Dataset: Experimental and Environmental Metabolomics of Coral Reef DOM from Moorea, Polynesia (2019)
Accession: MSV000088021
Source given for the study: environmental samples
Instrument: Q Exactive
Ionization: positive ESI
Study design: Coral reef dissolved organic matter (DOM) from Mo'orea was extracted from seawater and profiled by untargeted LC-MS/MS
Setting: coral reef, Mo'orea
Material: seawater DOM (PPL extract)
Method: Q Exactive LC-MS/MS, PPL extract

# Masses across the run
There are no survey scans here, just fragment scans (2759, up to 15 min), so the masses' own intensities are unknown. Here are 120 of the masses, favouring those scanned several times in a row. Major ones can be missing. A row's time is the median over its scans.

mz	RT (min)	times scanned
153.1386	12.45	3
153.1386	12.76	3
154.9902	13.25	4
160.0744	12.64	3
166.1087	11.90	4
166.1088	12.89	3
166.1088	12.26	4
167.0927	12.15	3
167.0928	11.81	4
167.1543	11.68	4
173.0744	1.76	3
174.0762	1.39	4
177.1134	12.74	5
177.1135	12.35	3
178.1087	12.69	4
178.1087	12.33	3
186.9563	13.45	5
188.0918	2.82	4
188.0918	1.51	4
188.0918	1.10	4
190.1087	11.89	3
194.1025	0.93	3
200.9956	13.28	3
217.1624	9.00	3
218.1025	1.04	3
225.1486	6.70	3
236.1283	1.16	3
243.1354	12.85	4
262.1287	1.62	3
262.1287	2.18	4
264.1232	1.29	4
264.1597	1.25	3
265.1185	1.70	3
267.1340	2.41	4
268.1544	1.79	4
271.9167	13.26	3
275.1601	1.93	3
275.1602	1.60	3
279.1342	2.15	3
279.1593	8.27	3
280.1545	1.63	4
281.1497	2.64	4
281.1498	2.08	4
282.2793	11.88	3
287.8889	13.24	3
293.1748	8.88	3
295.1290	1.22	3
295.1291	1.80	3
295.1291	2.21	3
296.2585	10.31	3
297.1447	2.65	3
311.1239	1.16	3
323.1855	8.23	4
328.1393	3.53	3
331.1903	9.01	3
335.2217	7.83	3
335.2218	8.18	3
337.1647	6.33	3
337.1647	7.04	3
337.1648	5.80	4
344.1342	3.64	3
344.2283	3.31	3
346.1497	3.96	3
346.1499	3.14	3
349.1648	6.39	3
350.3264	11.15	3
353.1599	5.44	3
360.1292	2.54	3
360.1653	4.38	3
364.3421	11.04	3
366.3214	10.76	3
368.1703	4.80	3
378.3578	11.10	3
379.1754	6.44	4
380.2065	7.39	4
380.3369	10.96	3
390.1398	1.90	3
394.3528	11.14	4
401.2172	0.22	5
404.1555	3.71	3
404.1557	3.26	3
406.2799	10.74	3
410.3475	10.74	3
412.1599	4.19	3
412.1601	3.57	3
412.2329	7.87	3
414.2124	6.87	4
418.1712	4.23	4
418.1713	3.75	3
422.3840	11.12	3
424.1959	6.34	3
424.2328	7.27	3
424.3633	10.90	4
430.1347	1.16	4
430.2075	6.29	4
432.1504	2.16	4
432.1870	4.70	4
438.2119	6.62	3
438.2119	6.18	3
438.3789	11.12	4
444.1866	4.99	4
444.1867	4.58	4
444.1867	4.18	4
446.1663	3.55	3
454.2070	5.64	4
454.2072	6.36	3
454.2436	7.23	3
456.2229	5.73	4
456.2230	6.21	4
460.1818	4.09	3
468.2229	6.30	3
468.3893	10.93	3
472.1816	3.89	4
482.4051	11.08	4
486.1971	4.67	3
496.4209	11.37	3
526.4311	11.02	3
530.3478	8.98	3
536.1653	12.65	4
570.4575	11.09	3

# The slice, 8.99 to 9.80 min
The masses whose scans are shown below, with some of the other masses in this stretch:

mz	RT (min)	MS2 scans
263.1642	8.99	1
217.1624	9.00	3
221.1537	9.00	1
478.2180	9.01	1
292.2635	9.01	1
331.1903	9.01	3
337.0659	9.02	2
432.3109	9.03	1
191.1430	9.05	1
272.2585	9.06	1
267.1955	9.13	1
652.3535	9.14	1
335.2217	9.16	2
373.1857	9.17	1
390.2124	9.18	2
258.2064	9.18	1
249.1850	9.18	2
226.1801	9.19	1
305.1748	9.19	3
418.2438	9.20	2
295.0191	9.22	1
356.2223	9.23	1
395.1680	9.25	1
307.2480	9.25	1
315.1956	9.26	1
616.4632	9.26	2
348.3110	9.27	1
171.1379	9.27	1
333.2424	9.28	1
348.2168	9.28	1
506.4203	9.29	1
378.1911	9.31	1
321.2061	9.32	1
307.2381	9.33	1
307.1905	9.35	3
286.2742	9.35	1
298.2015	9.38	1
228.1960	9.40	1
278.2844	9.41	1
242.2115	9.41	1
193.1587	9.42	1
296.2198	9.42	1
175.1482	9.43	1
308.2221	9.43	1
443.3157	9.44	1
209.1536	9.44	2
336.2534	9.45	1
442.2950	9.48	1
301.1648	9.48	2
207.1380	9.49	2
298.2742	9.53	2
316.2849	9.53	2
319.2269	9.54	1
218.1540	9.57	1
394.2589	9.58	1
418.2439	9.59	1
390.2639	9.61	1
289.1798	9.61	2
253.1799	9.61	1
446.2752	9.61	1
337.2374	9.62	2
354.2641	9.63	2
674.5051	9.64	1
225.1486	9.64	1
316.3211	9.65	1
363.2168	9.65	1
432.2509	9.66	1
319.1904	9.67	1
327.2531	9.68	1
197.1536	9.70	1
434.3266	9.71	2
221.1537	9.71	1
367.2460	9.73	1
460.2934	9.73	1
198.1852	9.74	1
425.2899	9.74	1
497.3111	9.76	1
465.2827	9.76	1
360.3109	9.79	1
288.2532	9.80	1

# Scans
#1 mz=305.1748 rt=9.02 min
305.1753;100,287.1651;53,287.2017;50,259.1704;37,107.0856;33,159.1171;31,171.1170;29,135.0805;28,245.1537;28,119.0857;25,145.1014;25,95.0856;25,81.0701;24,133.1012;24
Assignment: Composition C18H25O4+; not identified further.
Peak formulas, by exact mass: 81.0701: C6H9+ | 95.0856: C7H11+ | 107.0856: C8H11+ | 119.0857: C9H11+ | 133.1012: C10H13+ | 135.0805: C9H11O+ | 145.1014: C11H13+ | 159.1171: C12H15+ | 171.1170: C13H15+ | 245.1537: C16H21O2+ (C2H4O2 lost) | 287.1651: C18H23O3+ (H2O lost) | 305.1753: C18H25O4+ precursor

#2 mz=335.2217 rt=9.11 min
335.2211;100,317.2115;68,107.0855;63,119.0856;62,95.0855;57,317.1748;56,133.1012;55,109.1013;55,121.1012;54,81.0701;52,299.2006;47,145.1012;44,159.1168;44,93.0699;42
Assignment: Likely formula C20H30O4 ([M+H]+, ion C20H31O4+).
Peak formulas, by exact mass: 81.0701: C6H9+ | 93.0699: C7H9+ | 95.0855: C7H11+ | 107.0855: C8H11+ | 109.1013: C8H13+ | 119.0856: C9H11+ | 121.1012: C9H13+ | 133.1012: C10H13+ | 145.1012: C11H13+ | 159.1168: C12H15+ | 299.2006: C20H27O2+ (2 H2O lost) | 317.2115: C20H29O3+ (H2O lost) | 335.2211: C20H31O4+ precursor

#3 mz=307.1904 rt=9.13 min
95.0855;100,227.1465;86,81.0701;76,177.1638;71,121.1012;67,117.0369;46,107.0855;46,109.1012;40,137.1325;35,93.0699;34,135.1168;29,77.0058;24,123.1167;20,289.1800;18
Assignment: Composition C18H27O4+; not identified further.
Peak formulas, by exact mass: 81.0701: C6H9+ | 93.0699: C7H9+ | 95.0855: C7H11+ | 107.0855: C8H11+ | 109.1012: C8H13+ | 121.1012: C9H13+ | 123.1167: C9H15+ | 135.1168: C10H15+ | 137.1325: C10H17+ | 177.1638: C13H21+ | 289.1800: C18H25O3+ (H2O lost)

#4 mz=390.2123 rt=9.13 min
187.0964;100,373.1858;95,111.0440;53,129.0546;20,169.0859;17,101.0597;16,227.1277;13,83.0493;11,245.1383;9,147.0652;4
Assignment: Composition C18H32NO8+; not identified further. Class: Carboxylic acids and derivatives.
Peak formulas, by exact mass: 83.0493: C5H7O+ | 101.0597: C5H9O2+ | 111.0440: C6H7O2+ | 129.0546: C6H9O3+ | 147.0652: C6H11O4+ | 169.0859: C9H13O3+ | 187.0964: C9H15O4+ | 227.1277: C12H19O4+ | 245.1383: C12H21O5+ | 373.1858: C18H29O8+ (NH3 lost)

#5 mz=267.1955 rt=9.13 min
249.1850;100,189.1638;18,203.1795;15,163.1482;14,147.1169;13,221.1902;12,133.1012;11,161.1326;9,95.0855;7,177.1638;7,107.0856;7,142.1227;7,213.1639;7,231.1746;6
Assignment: Likely formula C16H26O3 ([M+H]+, ion C16H27O3+).
Peak formulas, by exact mass: 95.0855: C7H11+ | 107.0856: C8H11+ | 133.1012: C10H13+ | 147.1169: C11H15+ | 161.1326: C12H17+ | 163.1482: C12H19+ | 177.1638: C13H21+ (C3H6O3 lost) | 189.1638: C14H21+ (C2H6O3 lost) | 203.1795: C15H23+ (CH2O2 + H2O lost) | 213.1639: C16H21+ (3 H2O lost) | 221.1902: C15H25O+ (CH2O2 lost) | 231.1746: C16H23O+ (2 H2O lost) | 249.1850: C16H25O2+ (H2O lost)

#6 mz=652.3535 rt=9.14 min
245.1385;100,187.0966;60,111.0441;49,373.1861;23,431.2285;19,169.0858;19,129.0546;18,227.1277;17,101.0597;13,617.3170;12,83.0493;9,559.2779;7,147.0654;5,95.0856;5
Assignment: Likely formula C30H50O14 ([M+NH4]+, ion C30H54NO14+). Class: Carboxylic acids and derivatives.
Peak formulas, by exact mass: 83.0493: C5H7O+ | 95.0856: C7H11+ | 101.0597: C5H9O2+ | 111.0441: C6H7O2+ | 129.0546: C6H9O3+ | 147.0654: C6H11O4+ | 169.0858: C9H13O3+ | 187.0966: C9H15O4+ | 227.1277: C12H19O4+ | 245.1385: C12H21O5+ | 373.1861: C18H29O8+ | 431.2285: C21H35O9+ | 617.3170: C30H49O13+ (H2O + NH3 lost)

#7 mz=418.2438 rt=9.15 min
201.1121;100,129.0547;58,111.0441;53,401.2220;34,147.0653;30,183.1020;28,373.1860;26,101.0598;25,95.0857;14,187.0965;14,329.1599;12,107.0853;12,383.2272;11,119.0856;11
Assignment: Composition C20H36NO8+; not identified further.
Peak formulas, by exact mass: 95.0857: C7H11+ | 101.0598: C5H9O2+ | 107.0853: C8H11+ | 111.0441: C6H7O2+ | 119.0856: C9H11+ | 129.0547: C6H9O3+ | 147.0653: C6H11O4+ | 183.1020: C10H15O3+ | 187.0965: C9H15O4+ | 201.1121: C10H17O4+ | 329.1599: C16H25O7+ (C4H11NO lost) | 373.1860: C18H29O8+ (C2H7N lost)

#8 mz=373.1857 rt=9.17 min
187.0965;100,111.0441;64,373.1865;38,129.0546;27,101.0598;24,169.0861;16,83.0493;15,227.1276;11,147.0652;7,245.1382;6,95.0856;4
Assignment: Composition C18H29O8+; not identified further.
Peak formulas, by exact mass: 83.0493: C5H7O+ | 95.0856: C7H11+ | 101.0598: C5H9O2+ | 111.0441: C6H7O2+ | 129.0546: C6H9O3+ | 147.0652: C6H11O4+ | 169.0861: C9H13O3+ | 187.0965: C9H15O4+ | 227.1276: C12H19O4+ | 245.1382: C12H21O5+ | 373.1865: C18H29O8+ precursor

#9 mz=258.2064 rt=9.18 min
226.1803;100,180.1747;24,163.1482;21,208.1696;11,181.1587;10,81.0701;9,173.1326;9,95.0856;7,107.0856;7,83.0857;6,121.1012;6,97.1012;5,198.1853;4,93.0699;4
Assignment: Composition C14H28NO3+; not identified further. Class: Fatty Acyls.
Peak formulas, by exact mass: 81.0701: C6H9+ | 83.0857: C6H11+ | 95.0856: C7H11+ | 97.1012: C7H13+ | 107.0856: C8H11+ | 121.1012: C9H13+ | 163.1482: C12H19+ | 173.1326: C13H17+ | 180.1747: C12H22N+ (C2H6O3 lost) | 181.1587: C12H21O+ (C2H7NO2 lost) | 208.1696: C13H22NO+ | 226.1803: C13H24NO2+ (CH4O lost)

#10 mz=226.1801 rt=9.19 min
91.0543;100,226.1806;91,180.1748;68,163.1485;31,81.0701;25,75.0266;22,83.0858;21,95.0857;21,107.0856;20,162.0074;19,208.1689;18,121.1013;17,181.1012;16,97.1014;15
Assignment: Composition C13H24NO2+; not identified further.
Peak formulas, by exact mass: 81.0701: C6H9+ | 83.0858: C6H11+ | 91.0543: C7H7+ | 95.0857: C7H11+ | 97.1014: C7H13+ | 107.0856: C8H11+ | 121.1013: C9H13+ | 163.1485: C12H19+ (CH5NO2 lost) | 180.1748: C12H22N+ (CH2O2 lost) | 208.1689: C13H22NO+ (H2O lost) | 226.1806: C13H24NO2+ precursor

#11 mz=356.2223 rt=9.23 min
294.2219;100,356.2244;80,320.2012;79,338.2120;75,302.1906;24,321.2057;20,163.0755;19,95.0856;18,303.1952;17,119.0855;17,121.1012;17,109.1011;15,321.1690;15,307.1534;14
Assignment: Composition C22H30NO3+; not identified further.
Peak formulas, by exact mass: 95.0856: C7H11+ | 109.1011: C8H13+ | 119.0855: C9H11+ | 121.1012: C9H13+ | 163.0755: C10H11O2+ | 294.2219: C21H28N+ (CH2O3 lost) | 302.1906: C22H24N+ (3 H2O lost) | 303.1952: C19H27O3+ (C3H3N lost) | 320.2012: C22H26NO+ (2 H2O lost) | 338.2120: C22H28NO2+ (H2O lost) | 356.2244: C22H30NO3+ precursor

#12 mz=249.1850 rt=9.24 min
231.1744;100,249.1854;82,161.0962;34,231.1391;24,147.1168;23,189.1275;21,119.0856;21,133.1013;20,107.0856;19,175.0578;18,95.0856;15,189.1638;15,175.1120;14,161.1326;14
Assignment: Appears at about the same time as scan 5, and together they fit one molecule, C16H26O3, as [M+H]+ there and [M+H-H2O]+ here. So this ion is probably C16H25O2+.
Peak formulas, by exact mass: 95.0856: C7H11+ | 107.0856: C8H11+ | 119.0856: C9H11+ | 133.1013: C10H13+ | 147.1168: C11H15+ | 161.0962: C11H13O+ (C5H12O lost) | 161.1326: C12H17+ (C4H8O2 lost) | 175.1120: C12H15O+ (C4H10O lost) | 189.1275: C13H17O+ (C3H8O lost) | 189.1638: C14H21+ (C2H4O2 lost) | 231.1744: C16H23O+ (H2O lost) | 249.1854: C16H25O2+ precursor

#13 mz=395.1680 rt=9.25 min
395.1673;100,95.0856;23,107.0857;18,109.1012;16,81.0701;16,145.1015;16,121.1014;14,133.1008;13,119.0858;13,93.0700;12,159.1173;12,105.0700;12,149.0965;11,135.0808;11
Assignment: Likely formula C18H28O8 ([M+Na]+, ion C18H28NaO8+). Another ion of the same compound would help confirm this.
Peak formulas, by exact mass: 81.0701: C6H9+ | 93.0700: C7H9+ | 95.0856: C7H11+ | 105.0700: C8H9+ | 107.0857: C8H11+ | 109.1012: C8H13+ | 119.0858: C9H11+ | 121.1014: C9H13+ | 133.1008: C10H13+ | 135.0808: C9H11O+ | 145.1015: C11H13+ | 149.0965: C10H13O+ | 159.1173: C12H15+ | 395.1673: C18H28NaO8+ precursor

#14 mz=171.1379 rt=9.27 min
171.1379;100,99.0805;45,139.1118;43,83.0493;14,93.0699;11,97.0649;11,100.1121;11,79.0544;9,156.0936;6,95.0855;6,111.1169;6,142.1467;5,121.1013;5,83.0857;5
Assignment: Composition C10H19O2+; not identified further.
Peak formulas, by exact mass: 79.0544: C6H7+ | 83.0493: C5H7O+ (C5H12O lost) | 83.0857: C6H11+ (C4H8O2 lost) | 93.0699: C7H9+ | 95.0855: C7H11+ (C3H8O2 lost) | 97.0649: C6H9O+ (C4H10O lost) | 99.0805: C6H11O+ (C4H8O lost) | 111.1169: C8H15+ (C2H4O2 lost) | 121.1013: C9H13+ | 139.1118: C9H15O+ (CH4O lost) | 171.1379: C10H19O2+ precursor

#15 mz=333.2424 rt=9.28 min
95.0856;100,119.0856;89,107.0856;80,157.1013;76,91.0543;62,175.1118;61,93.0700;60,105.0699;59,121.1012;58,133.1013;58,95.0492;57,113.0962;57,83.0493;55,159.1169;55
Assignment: Level 3: related to the [M+H]+ ion of nandrolone, CC12CCC3C4=C(CCC3C1CCC2O)CC(=O)CC4, with +C3H6O (+58.0419 Da). Likely C21H32O3, observed as [M+H]+. The link is tentative.
Peak formulas, by exact mass: 83.0493: C5H7O+ | 91.0543: C7H7+ | 93.0700: C7H9+ | 95.0856: C7H11+ | 105.0699: C8H9+ | 107.0856: C8H11+ | 113.0962: C7H13O+ | 119.0856: C9H11+ | 121.1012: C9H13+ | 133.1013: C10H13+ | 157.1013: C12H13+ | 159.1169: C12H15+ | 175.1118: C12H15O+

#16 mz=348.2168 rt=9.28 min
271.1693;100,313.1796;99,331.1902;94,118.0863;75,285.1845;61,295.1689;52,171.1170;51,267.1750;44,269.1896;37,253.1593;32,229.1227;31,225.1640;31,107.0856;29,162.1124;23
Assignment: Composition C20H30NO4+; not identified further.
Peak formulas, by exact mass: 107.0856: C8H11+ | 162.1124: C7H16NO3+ | 171.1170: C13H15+ | 225.1640: C17H21+ | 229.1227: C15H17O2+ | 253.1593: C18H21O+ | 267.1750: C19H23O+ | 269.1896: C19H25O+ (CH5NO3 lost) | 271.1693: C18H23O2+ (C2H7NO2 lost) | 285.1845: C19H25O2+ (CH5NO2 lost) | 295.1689: C20H23O2+ (2 H2O + NH3 lost) | 313.1796: C20H25O3+ (H2O + NH3 lost) | 331.1902: C20H27O4+ (NH3 lost)

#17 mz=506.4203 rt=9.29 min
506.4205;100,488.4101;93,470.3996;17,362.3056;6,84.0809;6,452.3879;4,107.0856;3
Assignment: Composition C31H56NO4+; not identified further.
Peak formulas, by exact mass: 84.0809: C5H10N+ | 362.3056: C23H40NO2+ | 470.3996: C31H52NO2+ (2 H2O lost) | 488.4101: C31H54NO3+ (H2O lost) | 506.4205: C31H56NO4+ precursor

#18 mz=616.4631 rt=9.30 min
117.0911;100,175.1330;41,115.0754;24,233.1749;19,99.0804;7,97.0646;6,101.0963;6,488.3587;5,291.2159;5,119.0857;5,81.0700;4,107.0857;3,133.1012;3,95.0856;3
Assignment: PPG (10), CC(O)COC(C)COC(C)COC(C)COC(C)COC(C)COC(C)COC(C)COC(C)COC(C)CO or a close isomer (C30H62O11, [M+NH4]+). Class: Organooxygen compounds.
Possible structures for C30H62O11 [M+NH4]+ (probability): PPG (10), CC(O)COC(C)COC(C)COC(C)COC(C)COC(C)COC(C)COC(C)COC(C)COC(C)CO (47%) | CC(O)COC(C)COC(C)COC(C)COC(C)COCC(C)OCC(C)OCC(C)OCC(C)OCC(C)O (10%) | something else (43%)
Peak formulas, by exact mass: 81.0700: C6H9+ | 97.0646: C6H9O+ | 99.0804: C6H11O+ | 101.0963: C6H13O+ | 115.0754: C6H11O2+ | 117.0911: C6H13O2+ | 119.0857: C9H11+ | 175.1330: C9H19O3+ | 233.1749: C12H25O4+ | 291.2159: C15H31O5+

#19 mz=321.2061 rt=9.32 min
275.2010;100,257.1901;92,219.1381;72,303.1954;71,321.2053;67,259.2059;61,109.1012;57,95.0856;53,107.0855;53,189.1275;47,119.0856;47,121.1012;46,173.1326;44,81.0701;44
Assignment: Likely formula C19H28O4 ([M+H]+, ion C19H29O4+).
Peak formulas, by exact mass: 81.0701: C6H9+ | 95.0856: C7H11+ | 107.0855: C8H11+ | 109.1012: C8H13+ | 119.0856: C9H11+ | 121.1012: C9H13+ | 173.1326: C13H17+ | 189.1275: C13H17O+ | 219.1381: C14H19O2+ | 257.1901: C18H25O+ (CH2O2 + H2O lost) | 259.2059: C18H27O+ (CH2O3 lost) | 275.2010: C18H27O2+ (CH2O2 lost) | 303.1954: C19H27O3+ (H2O lost) | 321.2053: C19H29O4+ precursor

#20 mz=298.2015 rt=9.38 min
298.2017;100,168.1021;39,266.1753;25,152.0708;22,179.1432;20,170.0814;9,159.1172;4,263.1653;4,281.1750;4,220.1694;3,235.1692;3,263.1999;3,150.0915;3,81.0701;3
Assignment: Composition C16H28NO4+; not identified further.
Peak formulas, by exact mass: 81.0701: C6H9+ | 150.0915: C9H12NO+ | 152.0708: C8H10NO2+ | 159.1172: C12H15+ | 168.1021: C9H14NO2+ | 170.0814: C8H12NO3+ | 179.1432: C12H19O+ | 220.1694: C14H22NO+ (C2H6O3 lost) | 235.1692: C15H23O2+ (CH5NO2 lost) | 263.1653: C16H23O3+ (H2O + NH3 lost) | 266.1753: C15H24NO3+ (CH4O lost) | 281.1750: C16H25O4+ (NH3 lost) | 298.2017: C16H28NO4+ precursor

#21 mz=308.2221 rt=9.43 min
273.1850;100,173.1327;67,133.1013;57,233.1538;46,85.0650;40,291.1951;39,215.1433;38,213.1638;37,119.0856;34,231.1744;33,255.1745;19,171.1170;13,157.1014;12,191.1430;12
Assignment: Composition C18H30NO3+; not identified further.
Peak formulas, by exact mass: 85.0650: C5H9O+ | 119.0856: C9H11+ | 133.1013: C10H13+ | 157.1014: C12H13+ | 173.1327: C13H17+ | 191.1430: C13H19O+ | 213.1638: C16H21+ | 215.1433: C15H19O+ | 231.1744: C16H23O+ (C2H7NO2 lost) | 233.1538: C15H21O2+ (C3H9NO lost) | 255.1745: C18H23O+ (2 H2O + NH3 lost) | 273.1850: C18H25O2+ (H2O + NH3 lost) | 291.1951: C18H27O3+ (NH3 lost)

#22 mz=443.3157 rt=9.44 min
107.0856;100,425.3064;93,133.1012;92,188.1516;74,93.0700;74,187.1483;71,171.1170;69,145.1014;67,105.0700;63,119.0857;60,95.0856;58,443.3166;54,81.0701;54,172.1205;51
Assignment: Likely formula C28H42O4 ([M+H]+, ion C28H43O4+).
Peak formulas, by exact mass: 81.0701: C6H9+ | 93.0700: C7H9+ | 95.0856: C7H11+ | 105.0700: C8H9+ | 107.0856: C8H11+ | 119.0857: C9H11+ | 133.1012: C10H13+ | 145.1014: C11H13+ | 171.1170: C13H15+ | 187.1483: C14H19+ | 425.3064: C28H41O3+ (H2O lost) | 443.3166: C28H43O4+ precursor

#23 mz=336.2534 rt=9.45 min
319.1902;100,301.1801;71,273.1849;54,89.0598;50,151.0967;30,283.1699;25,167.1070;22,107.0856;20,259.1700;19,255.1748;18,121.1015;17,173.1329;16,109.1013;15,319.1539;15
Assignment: Likely formula C20H30O3 ([M+NH4]+, ion C20H34NO3+).
Peak formulas, by exact mass: 107.0856: C8H11+ | 109.1013: C8H13+ | 121.1015: C9H13+ | 167.1070: C10H15O2+ | 173.1329: C13H17+ | 255.1748: C18H23O+ | 259.1700: C17H23O2+ | 273.1849: C18H25O2+

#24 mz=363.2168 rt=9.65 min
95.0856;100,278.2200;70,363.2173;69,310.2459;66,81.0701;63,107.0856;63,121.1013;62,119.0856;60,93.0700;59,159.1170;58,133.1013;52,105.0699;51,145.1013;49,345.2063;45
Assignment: Likely formula C21H30O5 ([M+H]+, ion C21H31O5+).
Possible structures for C21H30O5 [M+H]+ (probability): COC1C=C(CCC2(C)C(C)CCC3(C)C(C(=O)O)=CCCC32)C(=O)O1 (6%) | COC1C=C(CCC2(C)C(C(=O)O)CCC3(C)C(C)=CCCC32)C(=O)O1 (4%) | C=C1CCC2C(C)(CO)C(O)CCC2(C)C1C=CC1=CC(OC)OC1=O (3%) | something else (87%)
Peak formulas, by exact mass: 81.0701: C6H9+ | 93.0700: C7H9+ | 95.0856: C7H11+ | 105.0699: C8H9+ | 107.0856: C8H11+ | 119.0856: C9H11+ | 121.1013: C9H13+ | 133.1013: C10H13+ | 145.1013: C11H13+ | 159.1170: C12H15+ | 345.2063: C21H29O4+ (H2O lost) | 363.2173: C21H31O5+ precursor

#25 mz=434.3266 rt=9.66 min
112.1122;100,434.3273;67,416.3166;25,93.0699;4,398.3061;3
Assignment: Composition C26H44NO4+; not identified further. Class: Steroids and steroid derivatives.
Peak formulas, by exact mass: 112.1122: C7H14N+ | 416.3166: C26H42NO3+ (H2O lost) | 434.3273: C26H44NO4+ precursor

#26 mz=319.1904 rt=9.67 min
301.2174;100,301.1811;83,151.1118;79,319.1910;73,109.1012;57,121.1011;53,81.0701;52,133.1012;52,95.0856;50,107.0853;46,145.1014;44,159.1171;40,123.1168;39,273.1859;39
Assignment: Composition C19H27O4+; not identified further.
Peak formulas, by exact mass: 81.0701: C6H9+ | 95.0856: C7H11+ | 107.0853: C8H11+ | 109.1012: C8H13+ | 121.1011: C9H13+ | 123.1168: C9H15+ | 133.1012: C10H13+ | 145.1014: C11H13+ | 151.1118: C10H15O+ | 159.1171: C12H15+ | 273.1859: C18H25O2+ (CH2O2 lost) | 319.1910: C19H27O4+ precursor

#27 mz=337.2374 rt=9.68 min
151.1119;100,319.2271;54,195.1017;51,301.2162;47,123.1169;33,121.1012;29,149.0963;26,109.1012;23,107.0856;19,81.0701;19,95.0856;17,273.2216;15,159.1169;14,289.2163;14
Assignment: Composition C20H33O4+; not identified further.
Peak formulas, by exact mass: 81.0701: C6H9+ | 95.0856: C7H11+ | 107.0856: C8H11+ | 109.1012: C8H13+ | 121.1012: C9H13+ | 123.1169: C9H15+ | 149.0963: C10H13O+ | 151.1119: C10H15O+ | 159.1169: C12H15+ | 195.1017: C11H15O3+ | 273.2216: C19H29O+ (CH2O2 + H2O lost) | 289.2163: C19H29O2+ (CH4O2 lost) | 301.2162: C20H29O2+ (2 H2O lost) | 319.2271: C20H31O3+ (H2O lost)

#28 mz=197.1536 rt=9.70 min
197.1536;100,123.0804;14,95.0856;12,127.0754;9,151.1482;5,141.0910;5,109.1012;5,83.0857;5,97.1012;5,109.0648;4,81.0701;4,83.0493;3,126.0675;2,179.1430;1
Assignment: Likely formula C12H20O2 ([M+H]+, ion C12H21O2+).
Possible structures for C12H20O2 [M+H]+ (probability): 3,4,5-Trimethyl-5-pentyl-5H-furan-2-one, CCCCCC1(C)OC(=O)C(C)=C1C (9%) | 2-hexyl-2,5-dimethylfuran-3-one, CCCCCCC1(C)OC(C)=CC1=O (4%) | 4-hexyl-5,5-dimethylfuran-2-one, CCCCCCC1=CC(=O)OC1(C)C (3%) | something else (84%)
Peak formulas, by exact mass: 81.0701: C6H9+ | 83.0493: C5H7O+ | 83.0857: C6H11+ | 95.0856: C7H11+ | 97.1012: C7H13+ | 109.0648: C7H9O+ (C5H12O lost) | 109.1012: C8H13+ (C4H8O2 lost) | 123.0804: C8H11O+ (C4H10O lost) | 127.0754: C7H11O2+ (C5H10 lost) | 141.0910: C8H13O2+ (C4H8 lost) | 151.1482: C11H19+ (CH2O2 lost) | 179.1430: C12H19O+ (H2O lost) | 197.1536: C12H21O2+ precursor

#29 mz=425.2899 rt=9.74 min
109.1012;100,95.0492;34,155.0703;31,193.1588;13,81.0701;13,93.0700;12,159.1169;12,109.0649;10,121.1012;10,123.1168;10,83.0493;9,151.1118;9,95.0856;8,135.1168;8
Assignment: Composition C24H41O6+; not identified further.
Peak formulas, by exact mass: 81.0701: C6H9+ | 83.0493: C5H7O+ | 93.0700: C7H9+ | 95.0492: C6H7O+ | 95.0856: C7H11+ | 109.0649: C7H9O+ | 109.1012: C8H13+ | 121.1012: C9H13+ | 123.1168: C9H15+ | 135.1168: C10H15+ | 151.1118: C10H15O+ | 155.0703: C8H11O3+ | 159.1169: C12H15+ | 193.1588: C13H21O+

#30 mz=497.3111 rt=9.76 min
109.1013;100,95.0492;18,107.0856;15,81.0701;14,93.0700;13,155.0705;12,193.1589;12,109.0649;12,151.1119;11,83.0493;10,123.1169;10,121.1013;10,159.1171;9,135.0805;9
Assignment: Likely formula C27H44O8 ([M+H]+, ion C27H45O8+).
Peak formulas, by exact mass: 81.0701: C6H9+ | 83.0493: C5H7O+ | 93.0700: C7H9+ | 95.0492: C6H7O+ | 107.0856: C8H11+ | 109.0649: C7H9O+ | 109.1013: C8H13+ | 121.1013: C9H13+ | 123.1169: C9H15+ | 135.0805: C9H11O+ | 151.1119: C10H15O+ | 155.0705: C8H11O3+ | 159.1171: C12H15+ | 193.1589: C13H21O+

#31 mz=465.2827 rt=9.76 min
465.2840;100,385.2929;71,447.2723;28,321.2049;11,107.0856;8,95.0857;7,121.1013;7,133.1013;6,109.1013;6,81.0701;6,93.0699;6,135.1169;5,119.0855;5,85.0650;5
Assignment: Composition C24H42NaO7+; not identified further. A better scan would help confirm this.

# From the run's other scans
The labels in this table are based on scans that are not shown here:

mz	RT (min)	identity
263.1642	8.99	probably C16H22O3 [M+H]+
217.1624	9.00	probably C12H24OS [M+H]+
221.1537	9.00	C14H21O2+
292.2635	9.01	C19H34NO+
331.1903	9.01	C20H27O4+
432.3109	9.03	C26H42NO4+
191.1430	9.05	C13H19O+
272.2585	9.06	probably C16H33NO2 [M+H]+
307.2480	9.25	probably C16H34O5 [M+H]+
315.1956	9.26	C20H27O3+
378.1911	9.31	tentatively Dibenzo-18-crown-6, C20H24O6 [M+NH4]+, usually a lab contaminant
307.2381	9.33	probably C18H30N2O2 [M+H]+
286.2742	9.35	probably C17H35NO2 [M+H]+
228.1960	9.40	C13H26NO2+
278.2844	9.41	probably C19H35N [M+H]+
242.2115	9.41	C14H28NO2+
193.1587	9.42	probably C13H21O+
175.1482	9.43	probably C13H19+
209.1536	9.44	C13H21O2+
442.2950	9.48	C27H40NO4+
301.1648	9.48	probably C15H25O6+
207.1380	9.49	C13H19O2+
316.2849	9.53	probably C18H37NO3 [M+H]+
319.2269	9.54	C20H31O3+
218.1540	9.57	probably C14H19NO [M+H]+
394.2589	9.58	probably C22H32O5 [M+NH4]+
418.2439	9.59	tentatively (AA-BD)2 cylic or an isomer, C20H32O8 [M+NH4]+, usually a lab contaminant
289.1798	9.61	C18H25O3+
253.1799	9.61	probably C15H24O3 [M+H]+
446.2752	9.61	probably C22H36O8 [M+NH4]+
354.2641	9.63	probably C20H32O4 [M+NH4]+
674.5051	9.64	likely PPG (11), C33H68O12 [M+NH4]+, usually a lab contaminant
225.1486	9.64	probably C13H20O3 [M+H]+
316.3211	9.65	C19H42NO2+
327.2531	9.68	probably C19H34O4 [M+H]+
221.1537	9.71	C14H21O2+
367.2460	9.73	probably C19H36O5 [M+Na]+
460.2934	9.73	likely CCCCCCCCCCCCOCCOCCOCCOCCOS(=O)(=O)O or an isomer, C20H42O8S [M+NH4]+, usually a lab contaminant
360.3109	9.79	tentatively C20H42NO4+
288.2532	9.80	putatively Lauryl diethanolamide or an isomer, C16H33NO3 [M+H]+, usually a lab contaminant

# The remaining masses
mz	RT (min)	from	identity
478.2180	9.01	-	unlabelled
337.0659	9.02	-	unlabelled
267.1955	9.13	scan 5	probably C16H26O3 [M+H]+
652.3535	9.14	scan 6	probably C30H50O14 [M+NH4]+
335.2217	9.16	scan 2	probably C20H30O4 [M+H]+
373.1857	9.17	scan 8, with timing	probably [M+H]+ of the molecule that gives 395.1680 (C18H28O8)
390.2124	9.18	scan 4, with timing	probably [M+NH4]+ of the molecule that gives 395.1680 (C18H28O8)
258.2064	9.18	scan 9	C14H28NO3+
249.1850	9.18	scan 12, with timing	probably [M+H-H2O]+ of the molecule that gives 267.1955 (C16H26O3)
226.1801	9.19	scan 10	C13H24NO2+
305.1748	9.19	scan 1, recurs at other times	C18H25O4+ (perhaps background, or a peak's tail)
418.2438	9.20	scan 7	C20H36NO8+
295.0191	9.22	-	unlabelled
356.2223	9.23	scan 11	C22H30NO3+
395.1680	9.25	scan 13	probably C18H28O8 [M+Na]+
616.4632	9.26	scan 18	PPG (10) or an isomer, C30H62O11 [M+NH4]+, usually a lab contaminant
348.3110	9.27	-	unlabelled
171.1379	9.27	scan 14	C10H19O2+
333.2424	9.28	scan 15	probably C21H32O3 [M+H]+
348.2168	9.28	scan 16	C20H30NO4+
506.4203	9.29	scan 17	C31H56NO4+
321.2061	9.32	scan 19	probably C19H28O4 [M+H]+
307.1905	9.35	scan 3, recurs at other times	C18H27O4+ (perhaps background, or a peak's tail)
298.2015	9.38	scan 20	C16H28NO4+
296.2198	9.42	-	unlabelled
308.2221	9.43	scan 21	C18H30NO3+
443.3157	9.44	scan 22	probably C28H42O4 [M+H]+
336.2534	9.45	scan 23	probably C20H30O3 [M+NH4]+
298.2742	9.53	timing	probably [M+H-H2O]+ of the molecule that gives 316.2849 (C18H37NO3)
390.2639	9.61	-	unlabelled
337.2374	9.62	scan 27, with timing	probably [M+H]+ of the molecule that gives 354.2641 (C20H32O4)
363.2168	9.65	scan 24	probably C21H30O5 [M+H]+
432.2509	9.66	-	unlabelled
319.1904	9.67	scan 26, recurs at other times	C19H27O4+ (perhaps background, or a peak's tail)
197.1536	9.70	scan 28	probably C12H20O2 [M+H]+
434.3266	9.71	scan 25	C26H44NO4+
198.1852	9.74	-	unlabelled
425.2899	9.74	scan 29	C24H41O6+
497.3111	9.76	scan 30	probably C27H44O8 [M+H]+
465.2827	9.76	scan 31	probably C24H42NaO7+

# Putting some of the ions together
- At 9.13 min, 2 masses probably come from one molecule, C16H26O3: 267.1955 [M+H]+ and 249.1850 [M+H-H2O]+.
- At 9.25 min, 3 masses probably come from one molecule, C18H28O8: 395.1680 [M+Na]+, 373.1857 [M+H]+ and 390.2124 [M+NH4]+.
- At 9.53 min, 2 masses probably come from one molecule, C18H37NO3: 316.2849 [M+H]+ and 298.2742 [M+H-H2O]+.
- At 9.63 min, 2 masses probably come from one molecule, C20H32O4: 354.2641 [M+NH4]+ and 337.2374 [M+H]+.